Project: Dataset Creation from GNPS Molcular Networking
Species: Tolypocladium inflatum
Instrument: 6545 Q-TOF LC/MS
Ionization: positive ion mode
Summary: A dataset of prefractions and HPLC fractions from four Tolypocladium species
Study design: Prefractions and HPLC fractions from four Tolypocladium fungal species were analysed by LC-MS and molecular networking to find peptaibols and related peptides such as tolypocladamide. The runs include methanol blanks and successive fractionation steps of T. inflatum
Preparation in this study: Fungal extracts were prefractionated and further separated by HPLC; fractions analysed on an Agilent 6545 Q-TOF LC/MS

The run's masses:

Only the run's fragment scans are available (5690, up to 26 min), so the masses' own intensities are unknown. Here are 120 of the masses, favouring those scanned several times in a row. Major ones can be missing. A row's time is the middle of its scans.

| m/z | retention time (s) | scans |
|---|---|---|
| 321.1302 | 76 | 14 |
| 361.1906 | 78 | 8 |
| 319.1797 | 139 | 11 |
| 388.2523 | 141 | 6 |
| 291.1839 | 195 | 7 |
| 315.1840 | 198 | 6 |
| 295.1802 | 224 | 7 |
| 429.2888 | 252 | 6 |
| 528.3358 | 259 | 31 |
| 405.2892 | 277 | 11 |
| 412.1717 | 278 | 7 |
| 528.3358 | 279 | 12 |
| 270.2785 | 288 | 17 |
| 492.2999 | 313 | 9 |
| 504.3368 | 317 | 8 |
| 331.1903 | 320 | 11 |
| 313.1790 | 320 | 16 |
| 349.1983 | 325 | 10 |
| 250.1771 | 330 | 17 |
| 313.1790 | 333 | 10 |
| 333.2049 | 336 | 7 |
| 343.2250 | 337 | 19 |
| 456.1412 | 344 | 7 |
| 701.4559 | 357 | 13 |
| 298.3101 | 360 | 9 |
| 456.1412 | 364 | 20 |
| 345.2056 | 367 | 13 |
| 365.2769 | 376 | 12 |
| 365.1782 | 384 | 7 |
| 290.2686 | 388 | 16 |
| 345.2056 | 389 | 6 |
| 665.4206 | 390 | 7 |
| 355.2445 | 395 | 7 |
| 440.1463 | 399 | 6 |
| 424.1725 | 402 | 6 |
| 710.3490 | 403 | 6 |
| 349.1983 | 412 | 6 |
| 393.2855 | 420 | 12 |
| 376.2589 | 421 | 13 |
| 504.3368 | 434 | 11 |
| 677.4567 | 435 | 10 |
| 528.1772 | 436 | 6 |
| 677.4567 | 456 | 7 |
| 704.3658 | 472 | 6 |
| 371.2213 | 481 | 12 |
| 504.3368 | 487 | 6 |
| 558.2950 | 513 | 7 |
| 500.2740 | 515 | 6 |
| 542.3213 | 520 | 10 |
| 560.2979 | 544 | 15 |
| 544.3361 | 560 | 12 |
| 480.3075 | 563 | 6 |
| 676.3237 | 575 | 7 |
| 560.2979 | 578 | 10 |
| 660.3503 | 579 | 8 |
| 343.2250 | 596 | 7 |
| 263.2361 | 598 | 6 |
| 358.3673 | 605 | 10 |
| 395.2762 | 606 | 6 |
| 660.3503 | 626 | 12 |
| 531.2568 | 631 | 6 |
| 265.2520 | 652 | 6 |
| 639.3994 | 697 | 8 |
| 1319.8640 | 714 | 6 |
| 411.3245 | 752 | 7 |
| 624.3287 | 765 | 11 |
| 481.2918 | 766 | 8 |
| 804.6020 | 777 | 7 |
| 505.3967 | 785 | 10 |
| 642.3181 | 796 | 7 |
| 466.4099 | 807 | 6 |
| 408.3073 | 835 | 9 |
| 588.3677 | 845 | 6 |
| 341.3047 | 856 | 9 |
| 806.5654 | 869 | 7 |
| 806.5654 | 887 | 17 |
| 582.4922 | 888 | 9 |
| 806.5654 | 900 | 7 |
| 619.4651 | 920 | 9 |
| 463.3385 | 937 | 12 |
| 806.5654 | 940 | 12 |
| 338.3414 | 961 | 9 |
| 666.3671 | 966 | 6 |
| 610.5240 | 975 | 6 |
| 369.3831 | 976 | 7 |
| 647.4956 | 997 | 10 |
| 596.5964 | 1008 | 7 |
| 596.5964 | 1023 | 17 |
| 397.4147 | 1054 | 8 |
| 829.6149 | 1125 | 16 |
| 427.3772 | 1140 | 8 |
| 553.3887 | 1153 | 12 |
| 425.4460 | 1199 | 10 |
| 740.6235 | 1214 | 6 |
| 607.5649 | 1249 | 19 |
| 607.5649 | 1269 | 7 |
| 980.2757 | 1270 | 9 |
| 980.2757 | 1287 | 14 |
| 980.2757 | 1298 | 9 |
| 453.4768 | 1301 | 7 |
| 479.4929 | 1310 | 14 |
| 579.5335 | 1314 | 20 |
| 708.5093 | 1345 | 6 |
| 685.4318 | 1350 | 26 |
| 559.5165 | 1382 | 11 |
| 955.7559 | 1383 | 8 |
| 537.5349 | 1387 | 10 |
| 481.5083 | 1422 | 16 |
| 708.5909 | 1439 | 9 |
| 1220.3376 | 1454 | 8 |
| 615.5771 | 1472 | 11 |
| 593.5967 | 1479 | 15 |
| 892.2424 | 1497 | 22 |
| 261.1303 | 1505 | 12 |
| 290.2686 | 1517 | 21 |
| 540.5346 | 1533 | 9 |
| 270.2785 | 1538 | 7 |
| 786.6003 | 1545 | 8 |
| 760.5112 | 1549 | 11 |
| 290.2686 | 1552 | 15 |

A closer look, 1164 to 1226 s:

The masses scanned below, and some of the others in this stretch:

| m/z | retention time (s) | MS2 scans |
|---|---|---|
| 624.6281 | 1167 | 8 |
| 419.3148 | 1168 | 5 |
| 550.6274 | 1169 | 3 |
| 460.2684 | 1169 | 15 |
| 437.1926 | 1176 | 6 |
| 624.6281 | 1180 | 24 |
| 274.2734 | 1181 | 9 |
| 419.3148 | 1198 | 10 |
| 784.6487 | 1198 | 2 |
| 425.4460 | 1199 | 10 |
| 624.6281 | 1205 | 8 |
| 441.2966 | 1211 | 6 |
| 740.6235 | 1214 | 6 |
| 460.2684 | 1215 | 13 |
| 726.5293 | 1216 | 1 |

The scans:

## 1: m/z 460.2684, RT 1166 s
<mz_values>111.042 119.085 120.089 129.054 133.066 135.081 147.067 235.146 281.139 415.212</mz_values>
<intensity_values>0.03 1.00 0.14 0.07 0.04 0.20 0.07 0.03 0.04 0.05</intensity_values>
Best ion formula, uncertain: C26H38NO6+. This scan alone may not settle the call.
Peak formulas, by exact mass: 119.085: C9H11+ | 129.054: C6H9O3+ | 135.081: C9H11O+ | 415.212: C24H31O6+ (loss of C2H7N)

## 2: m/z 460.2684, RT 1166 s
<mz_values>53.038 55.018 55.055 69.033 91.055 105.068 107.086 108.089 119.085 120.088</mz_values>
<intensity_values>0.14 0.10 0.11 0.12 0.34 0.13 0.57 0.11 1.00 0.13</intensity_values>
Best ion formula, uncertain: C26H38NO6+. This scan alone may not settle the call.
Peak formulas, by exact mass: 53.038: C4H5+ | 55.018: C3H3O+ | 55.055: C4H7+ | 69.033: C4H5O+ | 91.055: C7H7+ | 107.086: C8H11+ | 119.085: C9H11+

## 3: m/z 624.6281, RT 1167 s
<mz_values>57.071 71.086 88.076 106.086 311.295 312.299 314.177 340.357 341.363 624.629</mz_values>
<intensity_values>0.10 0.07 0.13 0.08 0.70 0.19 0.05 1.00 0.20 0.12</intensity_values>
Tentatively 2-[2-hydroxyethyl(octadecyl)amino]ethyl octadecanoate, CCCCCCCCCCCCCCCCCCN(CCO)CCOC(=O)CCCCCCCCCCCCCCCCC or a related isomer (C40H81NO3, [M+H]+). Likely class: Fatty Acyls.
Peak formulas, by exact mass: 57.071: C4H9+ | 71.086: C5H11+ | 88.076: C4H10NO+ | 106.086: C4H12NO2+ | 311.295: C20H39O2+ | 340.357: C22H46NO+ | 624.629: C40H82NO3+ precursor

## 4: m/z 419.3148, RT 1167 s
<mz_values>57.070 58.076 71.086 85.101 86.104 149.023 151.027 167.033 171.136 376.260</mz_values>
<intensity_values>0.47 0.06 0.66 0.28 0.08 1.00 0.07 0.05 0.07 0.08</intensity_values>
Ion C26H43O4+, likely [M+H]+ of C26H42O4; structure open. This scan alone may not settle the call.
Peak formulas, by exact mass: 57.070: C4H9+ | 71.086: C5H11+ | 85.101: C6H13+ | 149.023: C8H5O3+ | 167.033: C8H7O4+
Candidates for C26H42O4 [M+H]+, with the chance of each: Bis(3,5,5-trimethylhexyl) phthalate, CC(CCOC(=O)c1ccccc1C(=O)OCCC(C)CC(C)(C)C)CC(C)(C)C 0.12 | Diisononyl phthalate, CC(C)CCCCCCOC(=O)c1ccccc1C(=O)OCCCCCCC(C)C 0.11 | CC(C)CCCCCCCOC(=O)c1ccccc1C(=O)OCCCCCC(C)C 0.03 | none of these 0.74

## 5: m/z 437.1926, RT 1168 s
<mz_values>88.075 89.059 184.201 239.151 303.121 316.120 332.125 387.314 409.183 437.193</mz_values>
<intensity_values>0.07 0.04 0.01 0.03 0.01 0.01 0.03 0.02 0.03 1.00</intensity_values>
Best ion formula, uncertain: C24H30NaO6+. This ion alone may not settle the call.

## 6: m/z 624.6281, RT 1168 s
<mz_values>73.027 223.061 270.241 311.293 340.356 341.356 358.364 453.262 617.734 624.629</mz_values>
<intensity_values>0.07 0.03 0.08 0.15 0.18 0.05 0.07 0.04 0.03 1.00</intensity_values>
The ion is C40H82NO3+. This scan alone may not settle the call.

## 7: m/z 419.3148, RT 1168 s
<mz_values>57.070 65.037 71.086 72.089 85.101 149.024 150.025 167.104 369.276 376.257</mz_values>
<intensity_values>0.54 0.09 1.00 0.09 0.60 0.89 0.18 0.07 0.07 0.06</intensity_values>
Ranked ion formulas (unconfirmed): C26H43O4+, score 0.76. If right, neutral C26H42O4, [M+H]+. Under C26H43O4+: assigned ions: 149.024 C8H5O3+, 85.101 C6H13+, 71.086 C5H11+, 57.070 C4H9+. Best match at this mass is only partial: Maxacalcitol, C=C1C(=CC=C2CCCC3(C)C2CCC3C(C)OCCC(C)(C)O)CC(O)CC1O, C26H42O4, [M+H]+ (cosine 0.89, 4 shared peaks).

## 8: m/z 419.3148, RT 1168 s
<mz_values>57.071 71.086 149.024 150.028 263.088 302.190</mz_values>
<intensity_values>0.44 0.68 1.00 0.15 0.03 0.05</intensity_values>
Ranked ion formulas (unconfirmed): C26H43O4+, score 0.83. If right, neutral C26H42O4, [M+H]+. Under C26H43O4+: fragment formulas: 149.024 C8H5O3+, 71.086 C5H11+, 57.071 C4H9+.

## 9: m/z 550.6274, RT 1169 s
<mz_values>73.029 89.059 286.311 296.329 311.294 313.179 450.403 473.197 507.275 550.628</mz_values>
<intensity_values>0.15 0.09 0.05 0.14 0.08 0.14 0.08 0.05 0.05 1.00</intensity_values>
Best ion formula, uncertain: C38H80N+.

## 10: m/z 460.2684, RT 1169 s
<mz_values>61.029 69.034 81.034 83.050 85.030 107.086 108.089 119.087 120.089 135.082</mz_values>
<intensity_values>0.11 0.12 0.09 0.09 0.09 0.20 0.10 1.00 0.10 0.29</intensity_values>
Best ion formula, uncertain: C26H38NO6+. This scan alone may not settle the call.
Peak formulas, by exact mass: 61.029: C2H5O2+ | 69.034: C4H5O+ | 81.034: C5H5O+ | 83.050: C5H7O+ | 107.086: C8H11+ | 119.087: C9H11+ | 135.082: C9H11O+

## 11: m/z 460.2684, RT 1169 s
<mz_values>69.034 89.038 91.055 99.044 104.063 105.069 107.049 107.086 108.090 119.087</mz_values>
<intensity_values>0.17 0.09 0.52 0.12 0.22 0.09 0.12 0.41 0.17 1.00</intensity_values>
Best ion formula, uncertain: C26H38NO6+. This scan alone may not settle the call.
Peak formulas, by exact mass: 69.034: C4H5O+ | 89.038: C7H5+ | 91.055: C7H7+ | 99.044: C5H7O2+ | 104.063: C8H8+• | 107.049: C7H7O+ | 107.086: C8H11+ | 119.087: C9H11+

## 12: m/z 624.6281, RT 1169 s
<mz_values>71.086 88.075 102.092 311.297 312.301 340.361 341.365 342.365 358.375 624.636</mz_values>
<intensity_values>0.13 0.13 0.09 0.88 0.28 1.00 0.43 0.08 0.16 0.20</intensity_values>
The ion is C40H82NO3+. This scan alone may not settle the call.

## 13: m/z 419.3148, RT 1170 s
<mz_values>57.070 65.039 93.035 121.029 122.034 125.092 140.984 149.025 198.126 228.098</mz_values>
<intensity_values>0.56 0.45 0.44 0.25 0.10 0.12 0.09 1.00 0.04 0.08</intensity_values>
Ion C26H43O4+, likely [M+H]+ of C26H42O4; structure open. Likely class: Benzene and substituted derivatives. This scan alone may not settle the call.
Peak formulas, by exact mass: 57.070: C4H9+ | 65.039: C5H5+ | 93.035: C6H5O+ | 121.029: C7H5O2+
Candidates for C26H42O4 [M+H]+, with the chance of each: Diisononyl phthalate, CC(C)CCCCCCOC(=O)c1ccccc1C(=O)OCCCCCCC(C)C 0.19 | CC(C)CCCCCCCCOC(=O)c1ccccc1C(=O)OCCCCC(C)C 0.06 | Octyl decyl phthalate, CCCCCCCCCCOC(=O)c1ccccc1C(=O)OCCCCCCCC 0.04 | CC(C)CCCCCCCOC(=O)c1ccccc1C(=O)OCCCCCC(C)C 0.03 | none of these 0.68

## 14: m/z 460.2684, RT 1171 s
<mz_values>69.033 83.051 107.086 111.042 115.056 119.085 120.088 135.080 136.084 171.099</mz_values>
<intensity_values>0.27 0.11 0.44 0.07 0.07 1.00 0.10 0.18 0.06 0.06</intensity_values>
Best ion formula, uncertain: C27H34N5O2+. This scan alone may not settle the call.
Peak formulas, by exact mass: 69.033: C4H5O+ | 107.086: C8H11+ | 119.085: C9H11+ | 135.080: C9H11O+

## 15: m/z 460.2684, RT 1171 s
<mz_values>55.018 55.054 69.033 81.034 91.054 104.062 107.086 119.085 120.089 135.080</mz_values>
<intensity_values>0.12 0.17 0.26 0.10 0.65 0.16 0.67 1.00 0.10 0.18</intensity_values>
Best ion formula, uncertain: C27H34N5O2+. This scan alone may not settle the call.
Peak formulas, by exact mass: 55.018: C3H3O+ | 55.054: C4H7+ | 69.033: C4H5O+ | 81.034: C5H5O+ | 91.054: C7H7+ | 104.062: C8H8+• | 107.086: C8H11+ | 119.085: C9H11+ | 135.080: C9H11O+

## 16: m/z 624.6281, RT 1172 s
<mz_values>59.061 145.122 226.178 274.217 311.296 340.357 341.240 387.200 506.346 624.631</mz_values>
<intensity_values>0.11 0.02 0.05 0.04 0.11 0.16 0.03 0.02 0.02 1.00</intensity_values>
Best ion formula, uncertain: C40H82NO3+.

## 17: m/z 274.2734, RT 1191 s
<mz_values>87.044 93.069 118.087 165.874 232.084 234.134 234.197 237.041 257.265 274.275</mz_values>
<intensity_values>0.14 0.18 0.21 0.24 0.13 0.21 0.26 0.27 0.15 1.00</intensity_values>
Best ion formula, uncertain: C16H36NO2+.

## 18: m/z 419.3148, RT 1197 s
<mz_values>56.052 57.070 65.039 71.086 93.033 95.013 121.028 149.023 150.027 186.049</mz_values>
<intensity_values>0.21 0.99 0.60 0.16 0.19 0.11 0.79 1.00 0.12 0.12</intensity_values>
[M+H]+, C26H42O4, CC(C)CCCCCCOC(=O)c1ccccc1C(=O)OCCCCCCC(C)C, Diisononyl phthalate [level 2] Stereochemistry is not determined.
Peak formulas, by exact mass: 57.070: C4H9+ | 65.039: C5H5+ | 71.086: C5H11+ | 121.028: C7H5O2+ | 149.023: C8H5O3+

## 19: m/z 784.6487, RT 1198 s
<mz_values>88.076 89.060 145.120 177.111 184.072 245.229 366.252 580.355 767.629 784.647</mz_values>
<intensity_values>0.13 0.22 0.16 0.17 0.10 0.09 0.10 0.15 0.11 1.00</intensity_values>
Low-mass fragments fit 89.060 C4H9O2+, 88.076 C4H10NO+. Often a marker: 89.060 (polyethylene glycol unit); isomers are possible.

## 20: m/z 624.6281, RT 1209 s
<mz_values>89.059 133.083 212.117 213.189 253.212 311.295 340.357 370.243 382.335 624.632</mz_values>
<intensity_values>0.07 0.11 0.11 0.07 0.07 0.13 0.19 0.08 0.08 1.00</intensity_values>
Best ion formula, uncertain: C40H82NO3+.

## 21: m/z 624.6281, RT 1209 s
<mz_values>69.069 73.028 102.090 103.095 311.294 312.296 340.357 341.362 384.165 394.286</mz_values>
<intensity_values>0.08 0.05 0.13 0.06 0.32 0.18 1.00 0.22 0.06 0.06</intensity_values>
Best ion formula, uncertain: C40H82NO3+. This scan alone may not settle the call.

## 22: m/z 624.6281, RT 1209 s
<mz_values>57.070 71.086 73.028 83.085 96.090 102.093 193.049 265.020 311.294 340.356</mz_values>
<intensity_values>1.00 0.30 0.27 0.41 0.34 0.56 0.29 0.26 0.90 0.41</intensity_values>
Ion C40H82NO3+, likely [M+H]+ of C40H81NO3; structure open.

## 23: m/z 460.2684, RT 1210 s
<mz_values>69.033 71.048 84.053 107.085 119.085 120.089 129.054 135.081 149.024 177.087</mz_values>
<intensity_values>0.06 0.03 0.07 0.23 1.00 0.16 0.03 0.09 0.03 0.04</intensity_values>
Best ion formula, uncertain: C26H38NO6+. This scan alone may not settle the call.
Peak formulas, by exact mass: 69.033: C4H5O+ | 107.085: C8H11+ | 119.085: C9H11+ | 135.081: C9H11O+

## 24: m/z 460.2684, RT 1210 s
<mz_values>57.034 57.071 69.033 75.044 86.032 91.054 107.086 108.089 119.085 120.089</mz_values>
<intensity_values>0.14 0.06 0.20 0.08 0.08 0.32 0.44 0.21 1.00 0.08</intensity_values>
Best ion formula, uncertain: C26H38NO6+. This scan alone may not settle the call.
Peak formulas, by exact mass: 57.034: C3H5O+ | 57.071: C4H9+ | 69.033: C4H5O+ | 75.044: C3H7O2+ | 91.054: C7H7+ | 107.086: C8H11+ | 119.085: C9H11+

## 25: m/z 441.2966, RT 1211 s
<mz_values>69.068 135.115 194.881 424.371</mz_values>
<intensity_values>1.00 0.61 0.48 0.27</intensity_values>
The ion is C26H42NaO4+. This ion alone may not settle the call. Much of the strong signal is not assigned to this ion.

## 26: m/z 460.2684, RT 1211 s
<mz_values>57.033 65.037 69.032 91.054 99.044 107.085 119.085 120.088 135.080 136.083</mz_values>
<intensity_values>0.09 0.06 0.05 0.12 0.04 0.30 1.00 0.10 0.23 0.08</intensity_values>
Best ion formula, uncertain: C26H38NO6+. This scan alone may not settle the call.
Peak formulas, by exact mass: 57.033: C3H5O+ | 91.054: C7H7+ | 99.044: C5H7O2+ | 107.085: C8H11+ | 119.085: C9H11+

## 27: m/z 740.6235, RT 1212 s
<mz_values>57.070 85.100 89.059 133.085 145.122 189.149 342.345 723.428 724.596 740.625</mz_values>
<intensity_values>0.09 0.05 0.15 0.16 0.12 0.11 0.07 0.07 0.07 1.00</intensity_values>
Best ion formula, uncertain: C40H86NO10+.

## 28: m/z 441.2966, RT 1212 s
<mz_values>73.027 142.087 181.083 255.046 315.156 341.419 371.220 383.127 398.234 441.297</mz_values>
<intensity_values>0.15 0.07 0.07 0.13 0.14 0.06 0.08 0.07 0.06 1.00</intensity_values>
The ion is C26H42NaO4+. This ion alone may not settle the call.

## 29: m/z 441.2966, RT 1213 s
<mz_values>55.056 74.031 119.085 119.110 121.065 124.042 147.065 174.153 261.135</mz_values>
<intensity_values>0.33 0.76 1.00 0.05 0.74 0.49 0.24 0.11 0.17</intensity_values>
Tentatively Diisononyl phthalate, CC(C)CCCCCCOC(=O)c1ccccc1C(=O)OCCCCCCC(C)C or a related isomer (C26H42O4, [M+Na]+). This ion alone may not settle the call.
Peak formulas, by exact mass: 119.085: C9H11+ | 121.065: C8H9O+ | 147.065: C6H11O4+

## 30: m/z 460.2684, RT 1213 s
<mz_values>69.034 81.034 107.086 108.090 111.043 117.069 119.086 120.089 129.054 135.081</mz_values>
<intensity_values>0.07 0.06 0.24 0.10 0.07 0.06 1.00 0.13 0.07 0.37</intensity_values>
Low-mass fragments fit 135.081 C9H11O+, 119.086 C9H11+, 107.086 C8H11+, 81.034 C5H5O+, 69.034 C4H5O+. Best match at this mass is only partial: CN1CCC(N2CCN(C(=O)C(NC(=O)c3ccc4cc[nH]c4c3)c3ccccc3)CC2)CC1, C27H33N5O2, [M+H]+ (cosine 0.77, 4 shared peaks).

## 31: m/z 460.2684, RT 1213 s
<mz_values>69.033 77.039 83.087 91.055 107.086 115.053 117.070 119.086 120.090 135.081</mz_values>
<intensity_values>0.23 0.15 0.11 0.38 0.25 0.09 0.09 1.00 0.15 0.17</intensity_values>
Low-mass fragments fit 135.081 C9H11O+, 119.086 C9H11+, 117.070 C9H9+, 107.086 C8H11+, 91.055 C7H7+, 77.039 C6H5+. Often a marker: 91.055 (benzyl or tropylium); isomers are possible. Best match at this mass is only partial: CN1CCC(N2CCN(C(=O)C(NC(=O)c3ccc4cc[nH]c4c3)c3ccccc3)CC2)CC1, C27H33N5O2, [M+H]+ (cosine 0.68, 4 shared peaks).

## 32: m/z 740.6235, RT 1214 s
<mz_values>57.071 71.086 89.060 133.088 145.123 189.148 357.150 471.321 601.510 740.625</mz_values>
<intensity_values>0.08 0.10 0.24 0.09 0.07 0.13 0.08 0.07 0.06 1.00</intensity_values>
Ion C40H86NO10+, likely [M+NH4]+ of C40H82O10; structure open.

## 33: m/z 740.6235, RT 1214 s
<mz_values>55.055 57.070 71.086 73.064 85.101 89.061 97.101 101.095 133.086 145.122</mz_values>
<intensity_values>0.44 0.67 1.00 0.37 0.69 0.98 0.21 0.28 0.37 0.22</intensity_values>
Ion C40H86NO10+, likely [M+NH4]+ of C40H82O10; structure open.
Peak formulas, by exact mass: 57.070: C4H9+ | 71.086: C5H11+ | 73.064: C4H9O+ | 85.101: C6H13+ | 97.101: C7H13+ | 101.095: C6H13O+ | 145.122: C8H17O2+
Candidates for C40H82O10 [M+NH4]+, with the chance of each: CCCCCCCCCCCCCCCCCCOCCOCCOCCOCCOCCOCCOCCOCCOCCOCCCC 0.29 | CCCCCCCCCCCCOCCOCCOCCOCCOCCOCCOCCOCCOCCOCCCCCCCCCC 0.09 | CCCCCCCCCCCCOCCCC(CCCCCCCC)C(CO)OCCOCCOCCOCCOCCOCCOCCO 0.06 | CCCCCCCCCCCCCCCCOCCOCCOCCOCCOCCOCCOCCOCCOCCOCCCCCC 0.05 | CCCCCCCCCCCCCCCOCCOCCOCCOCCOCCOCCOCCOCCOCCOCCCCCCC 0.05 | none of these 0.46

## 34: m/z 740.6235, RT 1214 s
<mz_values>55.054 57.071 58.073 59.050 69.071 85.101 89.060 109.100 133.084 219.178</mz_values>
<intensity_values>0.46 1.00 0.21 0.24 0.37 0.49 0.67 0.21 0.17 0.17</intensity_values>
Best ion formula, uncertain: C40H86NO10+. This scan alone may not settle the call.

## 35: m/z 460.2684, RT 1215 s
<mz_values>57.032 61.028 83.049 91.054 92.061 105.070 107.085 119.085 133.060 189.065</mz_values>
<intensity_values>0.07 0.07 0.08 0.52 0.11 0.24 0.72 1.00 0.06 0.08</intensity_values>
Low-mass fragments fit 105.070 C8H9+, 91.054 C7H7+, 61.028 C2H5O2+. Often a marker: 91.054 (benzyl or tropylium); isomers are possible.

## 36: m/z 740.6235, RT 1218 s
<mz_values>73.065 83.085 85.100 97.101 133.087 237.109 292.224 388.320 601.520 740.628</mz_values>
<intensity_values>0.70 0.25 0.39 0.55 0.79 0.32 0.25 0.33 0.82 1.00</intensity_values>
Best ion formula, uncertain: C40H86NO10+. This scan alone may not settle the call.

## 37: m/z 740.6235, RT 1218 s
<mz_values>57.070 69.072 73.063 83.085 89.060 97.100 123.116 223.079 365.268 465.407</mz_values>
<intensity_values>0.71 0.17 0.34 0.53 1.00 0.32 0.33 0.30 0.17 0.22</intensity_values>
Ion C40H86NO10+, likely [M+NH4]+ of C40H82O10; structure open.
Peak formulas, by exact mass: 57.070: C4H9+ | 83.085: C6H11+ | 123.116: C9H15+ | 365.268: C22H37O4+
Candidates for C40H82O10 [M+NH4]+, with the chance of each: CCCCCCCCCCCCCCCCCCOCCOCCOCCOCCOCCOCCOCCOCCOCCOCCCC 0.17 | CCCCCCCCCCCCCCCCOCCOCCOCCOCCOCCOCCOCCOCCOCCOCCCCCC 0.07 | CCCCCCCCCCCCCCCOCCOCCOCCOCCOCCOCCOCCOCCOCCOCCCCCCC 0.07 | CCCCCCCCCCCCOCCOCCOCCOCCOCCOCCOCCOCCOCCOCCCCCCCCCC 0.06 | CCCCCCCCCCCCOCCCC(CCCCCCCC)C(CO)OCCOCCOCCOCCOCCOCCOCCO 0.04 | none of these 0.59

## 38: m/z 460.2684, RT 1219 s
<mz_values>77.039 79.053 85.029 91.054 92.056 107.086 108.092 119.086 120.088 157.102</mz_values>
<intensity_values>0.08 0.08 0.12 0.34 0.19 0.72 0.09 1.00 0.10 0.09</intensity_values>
Low-mass fragments fit 157.102 C12H13+, 119.086 C9H11+, 107.086 C8H11+, 91.054 C7H7+, 85.029 C4H5O2+, 77.039 C6H5+. Often a marker: 91.054 (benzyl or tropylium); isomers are possible. Ranked ion formulas (unconfirmed): C26H38NO6+, score 0.47. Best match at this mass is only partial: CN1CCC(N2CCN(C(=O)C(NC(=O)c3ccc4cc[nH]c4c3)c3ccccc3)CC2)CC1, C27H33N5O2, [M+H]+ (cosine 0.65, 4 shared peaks).

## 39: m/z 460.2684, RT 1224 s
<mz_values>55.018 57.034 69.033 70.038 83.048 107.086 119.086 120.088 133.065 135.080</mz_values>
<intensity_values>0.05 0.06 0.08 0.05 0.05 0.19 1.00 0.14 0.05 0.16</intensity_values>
Low-mass fragments fit 135.080 C9H11O+, 119.086 C9H11+, 107.086 C8H11+, 57.034 C3H5O+, 55.018 C3H3O+. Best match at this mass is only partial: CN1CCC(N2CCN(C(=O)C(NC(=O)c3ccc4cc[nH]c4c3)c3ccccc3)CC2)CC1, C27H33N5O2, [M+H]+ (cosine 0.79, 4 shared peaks).

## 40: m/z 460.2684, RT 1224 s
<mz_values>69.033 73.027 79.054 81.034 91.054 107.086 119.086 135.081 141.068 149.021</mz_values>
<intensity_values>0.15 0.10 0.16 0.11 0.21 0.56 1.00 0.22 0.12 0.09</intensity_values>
Low-mass fragments fit 135.081 C9H11O+, 119.086 C9H11+, 107.086 C8H11+, 91.054 C7H7+, 81.034 C5H5O+, 79.054 C6H7+, 69.033 C4H5O+. Often a marker: 91.054 (benzyl or tropylium); isomers are possible. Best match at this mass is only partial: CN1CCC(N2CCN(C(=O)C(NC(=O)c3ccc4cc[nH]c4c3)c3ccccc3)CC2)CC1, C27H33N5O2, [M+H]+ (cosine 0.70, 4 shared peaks).

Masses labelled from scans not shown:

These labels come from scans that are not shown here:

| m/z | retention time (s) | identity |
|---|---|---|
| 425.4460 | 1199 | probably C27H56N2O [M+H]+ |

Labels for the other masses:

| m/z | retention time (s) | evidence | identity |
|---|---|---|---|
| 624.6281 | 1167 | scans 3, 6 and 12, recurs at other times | tentatively 2-[2-hydroxyethyl(octadecyl)amino]ethyl octadecanoate or an isomer, C40H81NO3 [M+H]+, usually a lab contaminant (perhaps background, or a peak's tail) |
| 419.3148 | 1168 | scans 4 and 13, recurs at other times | probably C26H42O4 [M+H]+ (perhaps background, or a peak's tail) |
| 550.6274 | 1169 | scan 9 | tentatively C38H80N+ |
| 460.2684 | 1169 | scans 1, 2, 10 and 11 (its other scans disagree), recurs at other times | tentatively C26H38NO6+ (perhaps background, or a peak's tail) |
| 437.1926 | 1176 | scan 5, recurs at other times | tentatively C24H30NaO6+ (perhaps background, or a peak's tail) |
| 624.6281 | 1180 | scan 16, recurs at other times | tentatively C40H82NO3+ (perhaps background, or a peak's tail) |
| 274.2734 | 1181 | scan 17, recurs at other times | tentatively C16H36NO2+ (perhaps background, or a peak's tail) |
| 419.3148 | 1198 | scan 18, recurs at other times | putatively Diisononyl phthalate or an isomer, C26H42O4 [M+H]+, usually a lab contaminant (perhaps background, or a peak's tail) |
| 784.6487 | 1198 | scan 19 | unassigned |
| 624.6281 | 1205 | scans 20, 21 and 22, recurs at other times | probably C40H81NO3 [M+H]+ (perhaps background, or a peak's tail) |
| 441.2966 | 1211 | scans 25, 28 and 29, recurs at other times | tentatively Diisononyl phthalate or an isomer, C26H42O4 [M+Na]+, usually a lab contaminant (perhaps background, or a peak's tail) |
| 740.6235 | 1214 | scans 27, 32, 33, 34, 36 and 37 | probably C40H82O10 [M+NH4]+ |
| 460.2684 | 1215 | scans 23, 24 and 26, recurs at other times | tentatively C26H38NO6+ (perhaps background, or a peak's tail) |
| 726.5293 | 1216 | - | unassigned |